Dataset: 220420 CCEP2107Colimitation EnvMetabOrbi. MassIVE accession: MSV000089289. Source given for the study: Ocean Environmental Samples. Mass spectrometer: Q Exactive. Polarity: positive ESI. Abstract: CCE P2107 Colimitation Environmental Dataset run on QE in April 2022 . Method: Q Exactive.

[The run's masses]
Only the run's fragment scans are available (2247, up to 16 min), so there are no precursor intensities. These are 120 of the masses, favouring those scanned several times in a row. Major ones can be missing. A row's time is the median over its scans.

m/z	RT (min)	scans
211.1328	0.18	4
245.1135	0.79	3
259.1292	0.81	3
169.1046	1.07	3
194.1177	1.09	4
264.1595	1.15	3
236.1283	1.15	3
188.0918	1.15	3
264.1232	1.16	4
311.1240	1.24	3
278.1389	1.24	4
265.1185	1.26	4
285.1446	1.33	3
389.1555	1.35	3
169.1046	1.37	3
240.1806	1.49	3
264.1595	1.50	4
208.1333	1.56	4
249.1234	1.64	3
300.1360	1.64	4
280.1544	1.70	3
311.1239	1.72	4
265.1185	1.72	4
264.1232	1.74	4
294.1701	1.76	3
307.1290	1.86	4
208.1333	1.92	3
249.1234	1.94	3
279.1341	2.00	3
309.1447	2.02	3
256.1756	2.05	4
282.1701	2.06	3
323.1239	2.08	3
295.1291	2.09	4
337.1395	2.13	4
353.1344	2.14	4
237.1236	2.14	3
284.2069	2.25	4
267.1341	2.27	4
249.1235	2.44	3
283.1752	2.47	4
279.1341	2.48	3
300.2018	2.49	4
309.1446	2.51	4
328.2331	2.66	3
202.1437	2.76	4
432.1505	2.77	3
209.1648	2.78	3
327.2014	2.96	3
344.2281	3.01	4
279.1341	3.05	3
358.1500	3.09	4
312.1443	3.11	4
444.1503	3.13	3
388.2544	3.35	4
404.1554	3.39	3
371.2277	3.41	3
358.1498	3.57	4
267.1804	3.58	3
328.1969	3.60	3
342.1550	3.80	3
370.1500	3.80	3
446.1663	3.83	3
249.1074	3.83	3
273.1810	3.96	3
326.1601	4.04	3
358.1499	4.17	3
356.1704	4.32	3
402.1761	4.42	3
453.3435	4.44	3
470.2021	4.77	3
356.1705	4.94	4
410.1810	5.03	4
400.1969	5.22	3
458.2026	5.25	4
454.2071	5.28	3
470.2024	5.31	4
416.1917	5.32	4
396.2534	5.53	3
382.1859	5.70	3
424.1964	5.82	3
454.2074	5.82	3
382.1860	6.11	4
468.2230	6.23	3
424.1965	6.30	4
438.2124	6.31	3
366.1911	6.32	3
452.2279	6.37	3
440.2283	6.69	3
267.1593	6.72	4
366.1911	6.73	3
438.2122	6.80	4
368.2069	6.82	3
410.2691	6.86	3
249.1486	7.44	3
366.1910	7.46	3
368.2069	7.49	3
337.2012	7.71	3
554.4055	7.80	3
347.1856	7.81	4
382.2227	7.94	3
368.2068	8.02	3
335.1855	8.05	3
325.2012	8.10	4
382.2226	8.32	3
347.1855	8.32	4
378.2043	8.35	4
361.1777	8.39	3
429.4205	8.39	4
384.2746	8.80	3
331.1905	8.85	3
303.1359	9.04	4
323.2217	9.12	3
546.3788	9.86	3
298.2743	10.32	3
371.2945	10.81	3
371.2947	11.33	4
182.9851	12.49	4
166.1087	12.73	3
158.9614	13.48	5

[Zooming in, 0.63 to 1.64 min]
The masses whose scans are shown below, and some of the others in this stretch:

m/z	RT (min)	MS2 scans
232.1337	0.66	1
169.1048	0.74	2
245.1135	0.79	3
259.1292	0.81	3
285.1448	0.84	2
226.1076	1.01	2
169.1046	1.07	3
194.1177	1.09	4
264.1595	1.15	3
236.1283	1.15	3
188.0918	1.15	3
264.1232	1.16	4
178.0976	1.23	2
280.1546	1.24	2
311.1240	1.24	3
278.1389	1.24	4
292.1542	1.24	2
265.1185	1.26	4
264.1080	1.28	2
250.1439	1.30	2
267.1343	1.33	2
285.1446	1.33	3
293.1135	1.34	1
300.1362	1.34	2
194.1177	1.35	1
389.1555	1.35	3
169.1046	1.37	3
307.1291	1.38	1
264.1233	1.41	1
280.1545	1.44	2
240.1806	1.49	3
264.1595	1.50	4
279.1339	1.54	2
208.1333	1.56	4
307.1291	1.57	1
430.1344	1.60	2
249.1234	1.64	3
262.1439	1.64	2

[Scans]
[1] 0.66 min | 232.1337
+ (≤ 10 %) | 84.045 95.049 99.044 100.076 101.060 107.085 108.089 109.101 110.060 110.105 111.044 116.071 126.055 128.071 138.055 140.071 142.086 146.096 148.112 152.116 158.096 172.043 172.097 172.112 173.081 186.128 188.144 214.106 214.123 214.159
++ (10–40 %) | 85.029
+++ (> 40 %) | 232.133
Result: Best ion formula, uncertain: C14H18NO2+. May be an in-source fragment.
Assigned peaks:
m/z 84.045 C4H6NO+ loss of C10H12O
m/z 85.029 C4H5O2+ loss of C10H13N
m/z 95.049 C6H7O+ loss of C8H11NO
m/z 99.044 C5H7O2+ loss of C9H11N
m/z 100.076 C5H10NO+ loss of C9H8O
m/z 101.060 C5H9O2+ loss of C9H9N
m/z 107.085 C8H11+ loss of C6H7NO2
m/z 109.101 C8H13+ loss of C6H5NO2
m/z 110.060 C6H8NO+ loss of C8H10O
m/z 111.044 C6H7O2+ loss of C8H11N
m/z 116.071 C5H10NO2+ loss of C9H8
m/z 126.055 C6H8NO2+ loss of C8H10
m/z 128.071 C6H10NO2+ loss of C8H8
m/z 138.055 C7H8NO2+ loss of C7H10
m/z 140.071 C7H10NO2+ loss of C7H8
m/z 142.086 C7H12NO2+ loss of C7H6
m/z 146.096 C10H12N+ loss of C4H6O2
m/z 148.112 C10H14N+ loss of C4H4O2
m/z 158.096 C11H12N+ loss of C3H6O2
m/z 172.112 C12H14N+ loss of C2H4O2
m/z 186.128 C13H16N+ loss of CH2O2
m/z 188.144 C13H18N+ loss of CO2
m/z 214.123 C14H16NO+ loss of H2O
m/z 232.133 C14H18NO2+ (precursor)

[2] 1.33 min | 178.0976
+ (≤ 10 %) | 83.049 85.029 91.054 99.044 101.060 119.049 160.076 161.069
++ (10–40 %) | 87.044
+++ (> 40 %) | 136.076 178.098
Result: The ion is C9H12N3O+.
Assigned peaks:
m/z 83.049 C5H7O+ loss of C4H5N3
m/z 91.054 C7H7+ loss of C2H5N3O
m/z 119.049 C8H7O+ loss of CH5N3
m/z 136.076 C8H10NO+ loss of CH2N2
m/z 178.098 C9H12N3O+ (precursor)

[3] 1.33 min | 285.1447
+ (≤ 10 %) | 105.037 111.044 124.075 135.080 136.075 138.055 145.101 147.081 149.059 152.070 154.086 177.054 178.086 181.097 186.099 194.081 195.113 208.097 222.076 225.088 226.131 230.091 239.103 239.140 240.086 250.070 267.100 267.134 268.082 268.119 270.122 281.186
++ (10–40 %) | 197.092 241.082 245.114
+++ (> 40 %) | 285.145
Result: C13H21N2O5+; most likely C13H20N2O5 as [M+H]+. No structure assigned.
Assigned peaks:
m/z 111.044 C6H7O2+ loss of C7H14N2O3
m/z 124.075 C7H10NO+ loss of C6H11NO4
m/z 135.080 C9H11O+ loss of C4H10N2O4
m/z 136.075 C8H10NO+ loss of C5H11NO4
m/z 138.055 C7H8NO2+ loss of C6H13NO3
m/z 145.101 C11H13+ loss of C2H8N2O5
m/z 147.081 C10H11O+ loss of C3H10N2O4
m/z 149.059 C9H9O2+ loss of C4H12N2O3
m/z 152.070 C8H10NO2+ loss of C5H11NO3
m/z 154.086 C8H12NO2+ loss of C5H9NO3
m/z 177.054 C10H9O3+
m/z 178.086 C10H12NO2+ loss of C3H9NO3
m/z 181.097 C9H13N2O2+ loss of C4H8O3
m/z 194.081 C10H12NO3+ loss of C3H9NO2
m/z 195.113 C10H15N2O2+ loss of C3H6O3
m/z 197.092 C9H13N2O3+ loss of C4H8O2
m/z 208.097 C11H14NO3+ loss of C2H7NO2
m/z 222.076 C11H12NO4+
m/z 225.088 C10H13N2O4+ loss of C3H8O
m/z 226.131 C11H18N2O3+•
m/z 239.103 C11H15N2O4+ loss of C2H6O
m/z 239.140 C12H19N2O3+ loss of CH2O2
m/z 240.086 C11H14NO5+ loss of C2H7N
m/z 241.082 C10H13N2O5+ loss of C3H8
m/z 245.114 C10H17N2O5+ loss of C3H4
m/z 267.134 C13H19N2O4+ loss of H2O
m/z 268.119 C13H18NO5+ loss of NH3
m/z 270.122 C12H18N2O5+•
m/z 285.145 C13H21N2O5+ (precursor)
Chance of each structure for C13H20N2O5 [M+H]+:
Palythene, CC=CNC1=C(OC)C(=NCC(=O)O)CC(O)(CO)C1, p=0.22
other, p=0.78

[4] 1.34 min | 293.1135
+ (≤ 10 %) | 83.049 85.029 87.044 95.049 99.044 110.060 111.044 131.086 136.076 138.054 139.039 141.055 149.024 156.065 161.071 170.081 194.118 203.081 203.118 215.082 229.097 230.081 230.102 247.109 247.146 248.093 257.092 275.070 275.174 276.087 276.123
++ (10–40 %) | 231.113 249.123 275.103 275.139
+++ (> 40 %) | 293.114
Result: The ion is C14H17N2O5+.
Assigned peaks:
m/z 83.049 C5H7O+
m/z 85.029 C4H5O2+
m/z 87.044 C4H7O2+
m/z 95.049 C6H7O+ loss of C8H10N2O4
m/z 99.044 C5H7O2+ loss of C9H10N2O3
m/z 110.060 C6H8NO+ loss of C8H9NO4
m/z 111.044 C6H7O2+ loss of C8H10N2O3
m/z 131.086 C10H11+ loss of C4H6N2O5
m/z 136.076 C8H10NO+ loss of C6H7NO4
m/z 138.054 C7H8NO2+ loss of C7H9NO3
m/z 139.039 C7H7O3+ loss of C7H10N2O2
m/z 141.055 C7H9O3+ loss of C7H8N2O2
m/z 149.024 C8H5O3+ loss of C6H12N2O2
m/z 156.065 C7H10NO3+ loss of C7H7NO2
m/z 161.071 C9H9N2O+ loss of C5H8O4
m/z 170.081 C8H12NO3+ loss of C6H5NO2
m/z 194.118 C11H16NO2+ loss of C3HNO3
m/z 203.081 C11H11N2O2+ loss of C3H6O3
m/z 203.118 C12H15N2O+ loss of C2H2O4
m/z 215.082 C12H11N2O2+ loss of C2H6O3
m/z 229.097 C13H13N2O2+ loss of CH2O2 + H2O
m/z 230.081 C13H12NO3+ loss of CH5NO2
m/z 231.113 C13H15N2O2+ loss of CH2O3
m/z 249.123 C13H17N2O3+ loss of CO2
m/z 257.092 C14H13N2O3+ loss of 2 H2O
m/z 275.103 C14H15N2O4+ loss of H2O
m/z 276.087 C14H14NO5+ loss of NH3
m/z 293.114 C14H17N2O5+ (precursor)

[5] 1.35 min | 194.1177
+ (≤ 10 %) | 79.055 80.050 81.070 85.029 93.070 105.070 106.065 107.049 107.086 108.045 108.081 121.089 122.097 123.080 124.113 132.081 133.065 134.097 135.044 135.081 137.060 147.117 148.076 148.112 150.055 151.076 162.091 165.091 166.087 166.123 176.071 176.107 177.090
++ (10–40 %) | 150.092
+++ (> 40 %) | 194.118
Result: The ion is C11H16NO2+.
Assigned peaks:
m/z 79.055 C6H7+ loss of C5H9NO2
m/z 80.050 C5H6N+ loss of C6H10O2
m/z 81.070 C6H9+ loss of C5H7NO2
m/z 85.029 C4H5O2+ loss of C7H11N
m/z 93.070 C7H9+ loss of C4H7NO2
m/z 105.070 C8H9+ loss of C3H7NO2
m/z 106.065 C7H8N+ loss of C4H8O2
m/z 107.049 C7H7O+ loss of C4H9NO
m/z 107.086 C8H11+ loss of C3H5NO2
m/z 108.045 C6H6NO+ loss of C5H10O
m/z 108.081 C7H10N+ loss of C4H6O2
m/z 121.089 C8H11N+•
m/z 122.097 C8H12N+ loss of C3H4O2
m/z 123.080 C8H11O+ loss of C3H5NO
m/z 124.113 C8H14N+ loss of C3H2O2
m/z 132.081 C9H10N+ loss of C2H6O2
m/z 133.065 C9H9O+ loss of C2H7NO
m/z 134.097 C9H12N+ loss of C2H4O2
m/z 135.044 C8H7O2+ loss of C3H9N
m/z 135.081 C9H11O+ loss of C2H5NO
m/z 137.060 C8H9O2+ loss of C3H7N
m/z 148.076 C9H10NO+ loss of C2H6O
m/z 148.112 C10H14N+ loss of CH2O2
m/z 150.055 C8H8NO2+ loss of C3H8
m/z 150.092 C9H12NO+ loss of C2H4O
m/z 151.076 C9H11O2+ loss of C2H5N
m/z 162.091 C10H12NO+ loss of CH4O
m/z 165.091 C10H13O2+ loss of CH3N
m/z 166.087 C9H12NO2+ loss of C2H4
m/z 166.123 C10H16NO+ loss of CO
m/z 176.107 C11H14NO+ loss of H2O
m/z 194.118 C11H16NO2+ (precursor)

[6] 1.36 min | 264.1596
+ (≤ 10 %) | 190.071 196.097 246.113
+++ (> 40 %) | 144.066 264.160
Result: The ion is C15H22NO3+.
Assigned peaks:
m/z 144.066 C6H10NO3+ loss of C9H12
m/z 196.097 C10H14NO3+ loss of C5H8
m/z 264.160 C15H22NO3+ (precursor)

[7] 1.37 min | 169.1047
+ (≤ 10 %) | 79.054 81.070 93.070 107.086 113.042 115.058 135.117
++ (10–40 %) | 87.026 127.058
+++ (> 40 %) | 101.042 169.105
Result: The ion is C10H17S+.
Assigned peaks:
m/z 79.054 C6H7+ loss of C4H10S
m/z 81.070 C6H9+ loss of C4H8S
m/z 87.026 C4H7S+ loss of C6H10
m/z 93.070 C7H9+ loss of C3H8S
m/z 101.042 C5H9S+ loss of C5H8
m/z 107.086 C8H11+ loss of C2H6S
m/z 113.042 C6H9S+ loss of C4H8
m/z 115.058 C6H11S+ loss of C4H6
m/z 127.058 C7H11S+ loss of C3H6
m/z 135.117 C10H15+ loss of H2S
m/z 169.105 C10H17S+ (precursor)

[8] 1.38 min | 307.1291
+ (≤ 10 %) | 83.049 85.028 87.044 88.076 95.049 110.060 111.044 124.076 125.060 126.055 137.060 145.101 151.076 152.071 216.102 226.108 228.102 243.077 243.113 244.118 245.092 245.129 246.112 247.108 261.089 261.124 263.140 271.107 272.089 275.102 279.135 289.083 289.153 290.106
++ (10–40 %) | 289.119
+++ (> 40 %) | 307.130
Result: The ion is C15H19N2O5+.
Assigned peaks:
m/z 83.049 C5H7O+
m/z 85.028 C4H5O2+
m/z 87.044 C4H7O2+
m/z 88.076 C4H10NO+
m/z 95.049 C6H7O+
m/z 110.060 C6H8NO+ loss of C9H11NO4
m/z 111.044 C6H7O2+ loss of C9H12N2O3
m/z 124.076 C7H10NO+ loss of C8H9NO4
m/z 125.060 C7H9O2+ loss of C8H10N2O3
m/z 126.055 C6H8NO2+ loss of C9H11NO3
m/z 137.060 C8H9O2+ loss of C7H10N2O3
m/z 145.101 C11H13+ loss of C4H6N2O5
m/z 151.076 C9H11O2+ loss of C6H8N2O3
m/z 152.071 C8H10NO2+ loss of C7H9NO3
m/z 216.102 C13H14NO2+ loss of C2H5NO3
m/z 226.108 C11H16NO4+ loss of C4H3NO
m/z 228.102 C14H14NO2+ loss of CH5NO3
m/z 243.077 C13H11N2O3+
m/z 243.113 C14H15N2O2+ loss of CH2O2 + H2O
m/z 245.092 C13H13N2O3+ loss of C2H6O2
m/z 245.129 C14H17N2O2+ loss of CH2O3
m/z 246.112 C14H16NO3+ loss of CH3NO2
m/z 247.108 C13H15N2O3+ loss of C2H4O2
m/z 261.124 C14H17N2O3+ loss of CH2O2
m/z 263.140 C14H19N2O3+ loss of CO2
m/z 271.107 C15H15N2O3+ loss of 2 H2O
m/z 279.135 C14H19N2O4+ loss of CO
m/z 289.119 C15H17N2O4+ loss of H2O
m/z 307.130 C15H19N2O5+ (precursor)

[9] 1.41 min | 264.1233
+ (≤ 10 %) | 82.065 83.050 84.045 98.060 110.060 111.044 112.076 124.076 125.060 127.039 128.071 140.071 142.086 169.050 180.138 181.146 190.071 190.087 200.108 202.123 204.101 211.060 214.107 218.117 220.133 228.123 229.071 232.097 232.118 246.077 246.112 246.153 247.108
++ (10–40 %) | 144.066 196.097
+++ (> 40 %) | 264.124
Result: The ion is C14H18NO4+.
Assigned peaks:
m/z 82.065 C5H8N+ loss of C9H10O4
m/z 83.050 C5H7O+ loss of C9H11NO3
m/z 84.045 C4H6NO+ loss of C10H12O3
m/z 98.060 C5H8NO+ loss of C9H10O3
m/z 110.060 C6H8NO+ loss of C8H10O3
m/z 111.044 C6H7O2+ loss of C8H11NO2
m/z 112.076 C6H10NO+ loss of C8H8O3
m/z 124.076 C7H10NO+ loss of C7H8O3
m/z 125.060 C7H9O2+ loss of C7H9NO2
m/z 127.039 C6H7O3+ loss of C8H11NO
m/z 128.071 C6H10NO2+ loss of C8H8O2
m/z 140.071 C7H10NO2+ loss of C7H8O2
m/z 142.086 C7H12NO2+ loss of C7H6O2
m/z 144.066 C6H10NO3+ loss of C8H8O
m/z 169.050 C8H9O4+ loss of C6H9N
m/z 180.138 C11H18NO+ loss of C3O3
m/z 190.087 C11H12NO2+ loss of C3H6O2
m/z 196.097 C10H14NO3+ loss of C4H4O
m/z 200.108 C13H14NO+ loss of CH2O2 + H2O
m/z 202.123 C13H16NO+ loss of CH2O3
m/z 204.101 C12H14NO2+ loss of C2H4O2
m/z 218.117 C13H16NO2+ loss of CH2O2
m/z 220.133 C13H18NO2+ loss of CO2
m/z 232.097 C13H14NO3+ loss of CH4O
m/z 246.112 C14H16NO3+ loss of H2O
m/z 264.124 C14H18NO4+ (precursor)

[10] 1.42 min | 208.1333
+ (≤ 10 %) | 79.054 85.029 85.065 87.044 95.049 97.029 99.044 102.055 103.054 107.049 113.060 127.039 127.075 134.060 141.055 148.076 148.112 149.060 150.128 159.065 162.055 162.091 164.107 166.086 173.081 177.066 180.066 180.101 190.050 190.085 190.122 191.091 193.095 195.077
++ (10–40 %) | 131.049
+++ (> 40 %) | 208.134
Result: The ion is C12H18NO2+.
Assigned peaks:
m/z 79.054 C6H7+ loss of C6H11NO2
m/z 85.029 C4H5O2+ loss of C8H13N
m/z 85.065 C5H9O+ loss of C7H9NO
m/z 87.044 C4H7O2+ loss of C8H11N
m/z 95.049 C6H7O+ loss of C6H11NO
m/z 97.029 C5H5O2+ loss of C7H13N
m/z 99.044 C5H7O2+ loss of C7H11N
m/z 102.055 C4H8NO2+ loss of C8H10
m/z 103.054 C8H7+ loss of C4H11NO2
m/z 107.049 C7H7O+ loss of C5H11NO
m/z 113.060 C6H9O2+ loss of C6H9N
m/z 127.075 C7H11O2+ loss of C5H7N
m/z 131.049 C9H7O+
m/z 134.060 C8H8NO+ loss of C4H10O
m/z 148.076 C9H10NO+ loss of C3H8O
m/z 148.112 C10H14N+ loss of C2H4O2
m/z 149.060 C9H9O2+ loss of C3H9N
m/z 150.128 C10H16N+ loss of C2H2O2
m/z 162.091 C10H12NO+ loss of C2H6O
m/z 164.107 C10H14NO+ loss of C2H4O
m/z 166.086 C9H12NO2+ loss of C3H6
m/z 190.122 C12H16NO+ loss of H2O
m/z 208.134 C12H18NO2+ (precursor)

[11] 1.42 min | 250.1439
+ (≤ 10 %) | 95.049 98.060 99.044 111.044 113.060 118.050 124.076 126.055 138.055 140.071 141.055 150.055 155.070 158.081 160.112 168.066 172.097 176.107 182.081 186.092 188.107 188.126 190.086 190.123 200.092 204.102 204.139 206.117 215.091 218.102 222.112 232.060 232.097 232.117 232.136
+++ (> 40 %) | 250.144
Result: The ion is C14H20NO3+.
Assigned peaks:
m/z 95.049 C6H7O+ loss of C8H13NO2
m/z 98.060 C5H8NO+ loss of C9H12O2
m/z 99.044 C5H7O2+ loss of C9H13NO
m/z 111.044 C6H7O2+ loss of C8H13NO
m/z 113.060 C6H9O2+ loss of C8H11NO
m/z 118.050 C4H8NO3+ loss of C10H12
m/z 124.076 C7H10NO+ loss of C7H10O2
m/z 126.055 C6H8NO2+ loss of C8H12O
m/z 138.055 C7H8NO2+ loss of C7H12O
m/z 140.071 C7H10NO2+ loss of C7H10O
m/z 141.055 C7H9O3+ loss of C7H11N
m/z 150.055 C8H8NO2+ loss of C6H12O
m/z 155.070 C8H11O3+ loss of C6H9N
m/z 158.081 C7H12NO3+ loss of C7H8
m/z 160.112 C11H14N+ loss of C3H6O3
m/z 168.066 C8H10NO3+ loss of C6H10
m/z 172.097 C8H14NO3+ loss of C6H6
m/z 176.107 C11H14NO+ loss of C3H6O2
m/z 182.081 C9H12NO3+ loss of C5H8
m/z 186.092 C12H12NO+
m/z 188.107 C12H14NO+ loss of C2H6O2
m/z 190.086 C11H12NO2+ loss of C3H8O
m/z 190.123 C12H16NO+ loss of C2H4O2
m/z 204.102 C12H14NO2+ loss of C2H6O
m/z 204.139 C13H18NO+ loss of CH2O2
m/z 222.112 C12H16NO3+ loss of C2H4
m/z 250.144 C14H20NO3+ (precursor)

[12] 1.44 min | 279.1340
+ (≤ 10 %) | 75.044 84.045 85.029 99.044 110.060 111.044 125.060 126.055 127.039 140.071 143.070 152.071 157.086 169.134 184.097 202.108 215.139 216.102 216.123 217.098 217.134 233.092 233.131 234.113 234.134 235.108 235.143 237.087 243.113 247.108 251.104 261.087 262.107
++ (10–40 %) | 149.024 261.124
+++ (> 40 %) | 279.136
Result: The ion is C14H19N2O4+.
Assigned peaks:
m/z 75.044 C3H7O2+
m/z 84.045 C4H6NO+ loss of C10H13NO3
m/z 85.029 C4H5O2+ loss of C10H14N2O2
m/z 99.044 C5H7O2+ loss of C9H12N2O2
m/z 110.060 C6H8NO+ loss of C8H11NO3
m/z 111.044 C6H7O2+ loss of C8H12N2O2
m/z 125.060 C7H9O2+ loss of C7H10N2O2
m/z 126.055 C6H8NO2+ loss of C8H11NO2
m/z 127.039 C6H7O3+ loss of C8H12N2O
m/z 140.071 C7H10NO2+ loss of C7H9NO2
m/z 143.070 C7H11O3+ loss of C7H8N2O
m/z 149.024 C8H5O3+ loss of C6H14N2O
m/z 152.071 C8H10NO2+ loss of C6H9NO2
m/z 157.086 C8H13O3+ loss of C6H6N2O
m/z 184.097 C9H14NO3+ loss of C5H5NO
m/z 202.108 C9H16NO4+ loss of C5H3N
m/z 216.102 C13H14NO2+ loss of CH5NO2
m/z 217.098 C12H13N2O2+ loss of C2H6O2
m/z 217.134 C13H17N2O+ loss of CH2O3
m/z 233.092 C12H13N2O3+ loss of C2H6O
m/z 234.113 C13H16NO3+ loss of CH3NO
m/z 235.108 C12H15N2O3+ loss of C2H4O
m/z 237.087 C11H13N2O4+ loss of C3H6
m/z 243.113 C14H15N2O2+ loss of 2 H2O
m/z 247.108 C13H15N2O3+ loss of CH4O
m/z 251.104 C12H15N2O4+ loss of C2H4
m/z 261.124 C14H17N2O3+ loss of H2O
m/z 262.107 C14H16NO4+ loss of NH3
m/z 279.136 C14H19N2O4+ (precursor)

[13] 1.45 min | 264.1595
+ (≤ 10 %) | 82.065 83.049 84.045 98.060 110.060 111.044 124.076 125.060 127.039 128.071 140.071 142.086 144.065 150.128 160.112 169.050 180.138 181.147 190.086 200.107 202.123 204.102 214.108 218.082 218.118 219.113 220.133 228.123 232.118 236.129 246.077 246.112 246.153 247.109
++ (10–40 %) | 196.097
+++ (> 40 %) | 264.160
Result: The ion is C15H22NO3+.
Assigned peaks:
m/z 82.065 C5H8N+ loss of C10H14O3
m/z 83.049 C5H7O+ loss of C10H15NO2
m/z 84.045 C4H6NO+ loss of C11H16O2
m/z 98.060 C5H8NO+ loss of C10H14O2
m/z 110.060 C6H8NO+ loss of C9H14O2
m/z 111.044 C6H7O2+ loss of C9H15NO
m/z 124.076 C7H10NO+ loss of C8H12O2
m/z 125.060 C7H9O2+ loss of C8H13NO
m/z 127.039 C6H7O3+ loss of C9H15N
m/z 128.071 C6H10NO2+ loss of C9H12O
m/z 140.071 C7H10NO2+ loss of C8H12O
m/z 142.086 C7H12NO2+ loss of C8H10O
m/z 144.065 C6H10NO3+ loss of C9H12
m/z 150.128 C10H16N+ loss of C5H6O3
m/z 160.112 C11H14N+ loss of C4H8O3
m/z 180.138 C11H18NO+ loss of C4H4O2
m/z 190.086 C11H12NO2+ loss of C4H10O
m/z 196.097 C10H14NO3+ loss of C5H8
m/z 200.107 C13H14NO+
m/z 202.123 C13H16NO+ loss of C2H6O2
m/z 204.102 C12H14NO2+ loss of C3H8O
m/z 218.118 C13H16NO2+ loss of C2H6O
m/z 220.133 C13H18NO2+ loss of C2H4O
m/z 236.129 C13H18NO3+ loss of C2H4
m/z 264.160 C15H22NO3+ (precursor)

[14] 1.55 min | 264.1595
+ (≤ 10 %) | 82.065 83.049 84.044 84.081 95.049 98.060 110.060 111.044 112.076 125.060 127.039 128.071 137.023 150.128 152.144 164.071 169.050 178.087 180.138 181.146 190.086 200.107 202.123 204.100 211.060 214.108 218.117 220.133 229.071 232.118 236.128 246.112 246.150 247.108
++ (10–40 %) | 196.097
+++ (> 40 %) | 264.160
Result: The ion is C15H22NO3+.
Assigned peaks:
m/z 82.065 C5H8N+ loss of C10H14O3
m/z 83.049 C5H7O+ loss of C10H15NO2
m/z 84.044 C4H6NO+ loss of C11H16O2
m/z 84.081 C5H10N+ loss of C10H12O3
m/z 95.049 C6H7O+ loss of C9H15NO2
m/z 98.060 C5H8NO+ loss of C10H14O2
m/z 110.060 C6H8NO+ loss of C9H14O2
m/z 111.044 C6H7O2+ loss of C9H15NO
m/z 112.076 C6H10NO+ loss of C9H12O2
m/z 125.060 C7H9O2+ loss of C8H13NO
m/z 127.039 C6H7O3+ loss of C9H15N
m/z 128.071 C6H10NO2+ loss of C9H12O
m/z 137.023 C7H5O3+ loss of C8H17N
m/z 150.128 C10H16N+ loss of C5H6O3
m/z 152.144 C10H18N+ loss of C5H4O3
m/z 164.071 C9H10NO2+ loss of C6H12O
m/z 178.087 C10H12NO2+ loss of C5H10O
m/z 180.138 C11H18NO+ loss of C4H4O2
m/z 190.086 C11H12NO2+ loss of C4H10O
m/z 196.097 C10H14NO3+ loss of C5H8
m/z 200.107 C13H14NO+
m/z 202.123 C13H16NO+ loss of C2H6O2
m/z 218.117 C13H16NO2+ loss of C2H6O
m/z 220.133 C13H18NO2+ loss of C2H4O
m/z 236.128 C13H18NO3+ loss of C2H4
m/z 264.160 C15H22NO3+ (precursor)

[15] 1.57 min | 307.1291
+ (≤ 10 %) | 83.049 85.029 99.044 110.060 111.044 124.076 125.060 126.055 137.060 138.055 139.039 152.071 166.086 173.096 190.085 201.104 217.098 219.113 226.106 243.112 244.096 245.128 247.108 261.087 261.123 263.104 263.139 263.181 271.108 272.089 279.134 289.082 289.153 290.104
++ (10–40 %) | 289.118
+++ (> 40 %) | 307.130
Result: The ion is C15H19N2O5+.
Assigned peaks:
m/z 83.049 C5H7O+
m/z 85.029 C4H5O2+
m/z 99.044 C5H7O2+
m/z 110.060 C6H8NO+ loss of C9H11NO4
m/z 111.044 C6H7O2+ loss of C9H12N2O3
m/z 124.076 C7H10NO+ loss of C8H9NO4
m/z 125.060 C7H9O2+ loss of C8H10N2O3
m/z 126.055 C6H8NO2+ loss of C9H11NO3
m/z 137.060 C8H9O2+ loss of C7H10N2O3
m/z 138.055 C7H8NO2+ loss of C8H11NO3
m/z 139.039 C7H7O3+ loss of C8H12N2O2
m/z 152.071 C8H10NO2+ loss of C7H9NO3
m/z 166.086 C9H12NO2+ loss of C6H7NO3
m/z 173.096 C12H13O+ loss of C3H6N2O4
m/z 217.098 C12H13N2O2+ loss of C3H6O3
m/z 219.113 C12H15N2O2+ loss of C3H4O3
m/z 243.112 C14H15N2O2+ loss of CH2O2 + H2O
m/z 244.096 C14H14NO3+ loss of CH5NO2
m/z 245.128 C14H17N2O2+ loss of CH2O3
m/z 247.108 C13H15N2O3+ loss of C2H4O2
m/z 261.087 C13H13N2O4+ loss of C2H6O
m/z 261.123 C14H17N2O3+ loss of CH2O2
m/z 263.139 C14H19N2O3+ loss of CO2
m/z 271.108 C15H15N2O3+ loss of 2 H2O
m/z 279.134 C14H19N2O4+ loss of CO
m/z 289.118 C15H17N2O4+ loss of H2O
m/z 307.130 C15H19N2O5+ (precursor)

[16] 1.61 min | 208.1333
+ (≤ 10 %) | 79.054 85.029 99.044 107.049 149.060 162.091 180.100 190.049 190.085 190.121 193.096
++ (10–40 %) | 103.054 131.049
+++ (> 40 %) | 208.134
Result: The ion is C12H18NO2+.
Assigned peaks:
m/z 79.054 C6H7+ loss of C6H11NO2
m/z 85.029 C4H5O2+ loss of C8H13N
m/z 99.044 C5H7O2+ loss of C7H11N
m/z 103.054 C8H7+ loss of C4H11NO2
m/z 107.049 C7H7O+ loss of C5H11NO
m/z 131.049 C9H7O+
m/z 149.060 C9H9O2+ loss of C3H9N
m/z 162.091 C10H12NO+ loss of C2H6O
m/z 208.134 C12H18NO2+ (precursor)

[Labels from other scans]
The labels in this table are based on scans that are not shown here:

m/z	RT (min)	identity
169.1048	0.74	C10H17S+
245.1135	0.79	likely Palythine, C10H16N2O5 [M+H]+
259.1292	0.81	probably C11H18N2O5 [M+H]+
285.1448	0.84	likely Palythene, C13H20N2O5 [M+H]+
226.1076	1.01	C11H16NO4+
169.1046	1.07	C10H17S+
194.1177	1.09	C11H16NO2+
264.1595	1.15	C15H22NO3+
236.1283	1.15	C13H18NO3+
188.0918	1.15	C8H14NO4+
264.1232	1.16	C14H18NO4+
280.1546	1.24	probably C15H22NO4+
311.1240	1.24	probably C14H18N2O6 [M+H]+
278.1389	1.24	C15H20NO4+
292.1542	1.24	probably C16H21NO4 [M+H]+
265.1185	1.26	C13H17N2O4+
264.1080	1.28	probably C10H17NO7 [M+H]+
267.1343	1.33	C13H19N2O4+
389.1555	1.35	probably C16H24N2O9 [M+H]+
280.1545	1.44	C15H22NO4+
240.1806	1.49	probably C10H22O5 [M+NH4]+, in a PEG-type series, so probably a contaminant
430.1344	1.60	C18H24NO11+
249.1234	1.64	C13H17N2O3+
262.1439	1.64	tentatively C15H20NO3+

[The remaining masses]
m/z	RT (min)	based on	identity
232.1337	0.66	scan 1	tentatively C14H18NO2+
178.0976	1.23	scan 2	C9H12N3O+
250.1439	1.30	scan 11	C14H20NO3+
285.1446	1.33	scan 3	probably C13H20N2O5 [M+H]+
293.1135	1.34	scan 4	C14H17N2O5+
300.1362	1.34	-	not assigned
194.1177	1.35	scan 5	C11H16NO2+
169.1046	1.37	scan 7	C10H17S+
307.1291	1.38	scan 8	C15H19N2O5+
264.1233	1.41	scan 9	C14H18NO4+
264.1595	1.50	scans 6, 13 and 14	C15H22NO3+
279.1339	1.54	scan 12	C14H19N2O4+
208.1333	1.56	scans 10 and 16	C12H18NO2+
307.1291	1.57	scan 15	C15H19N2O5+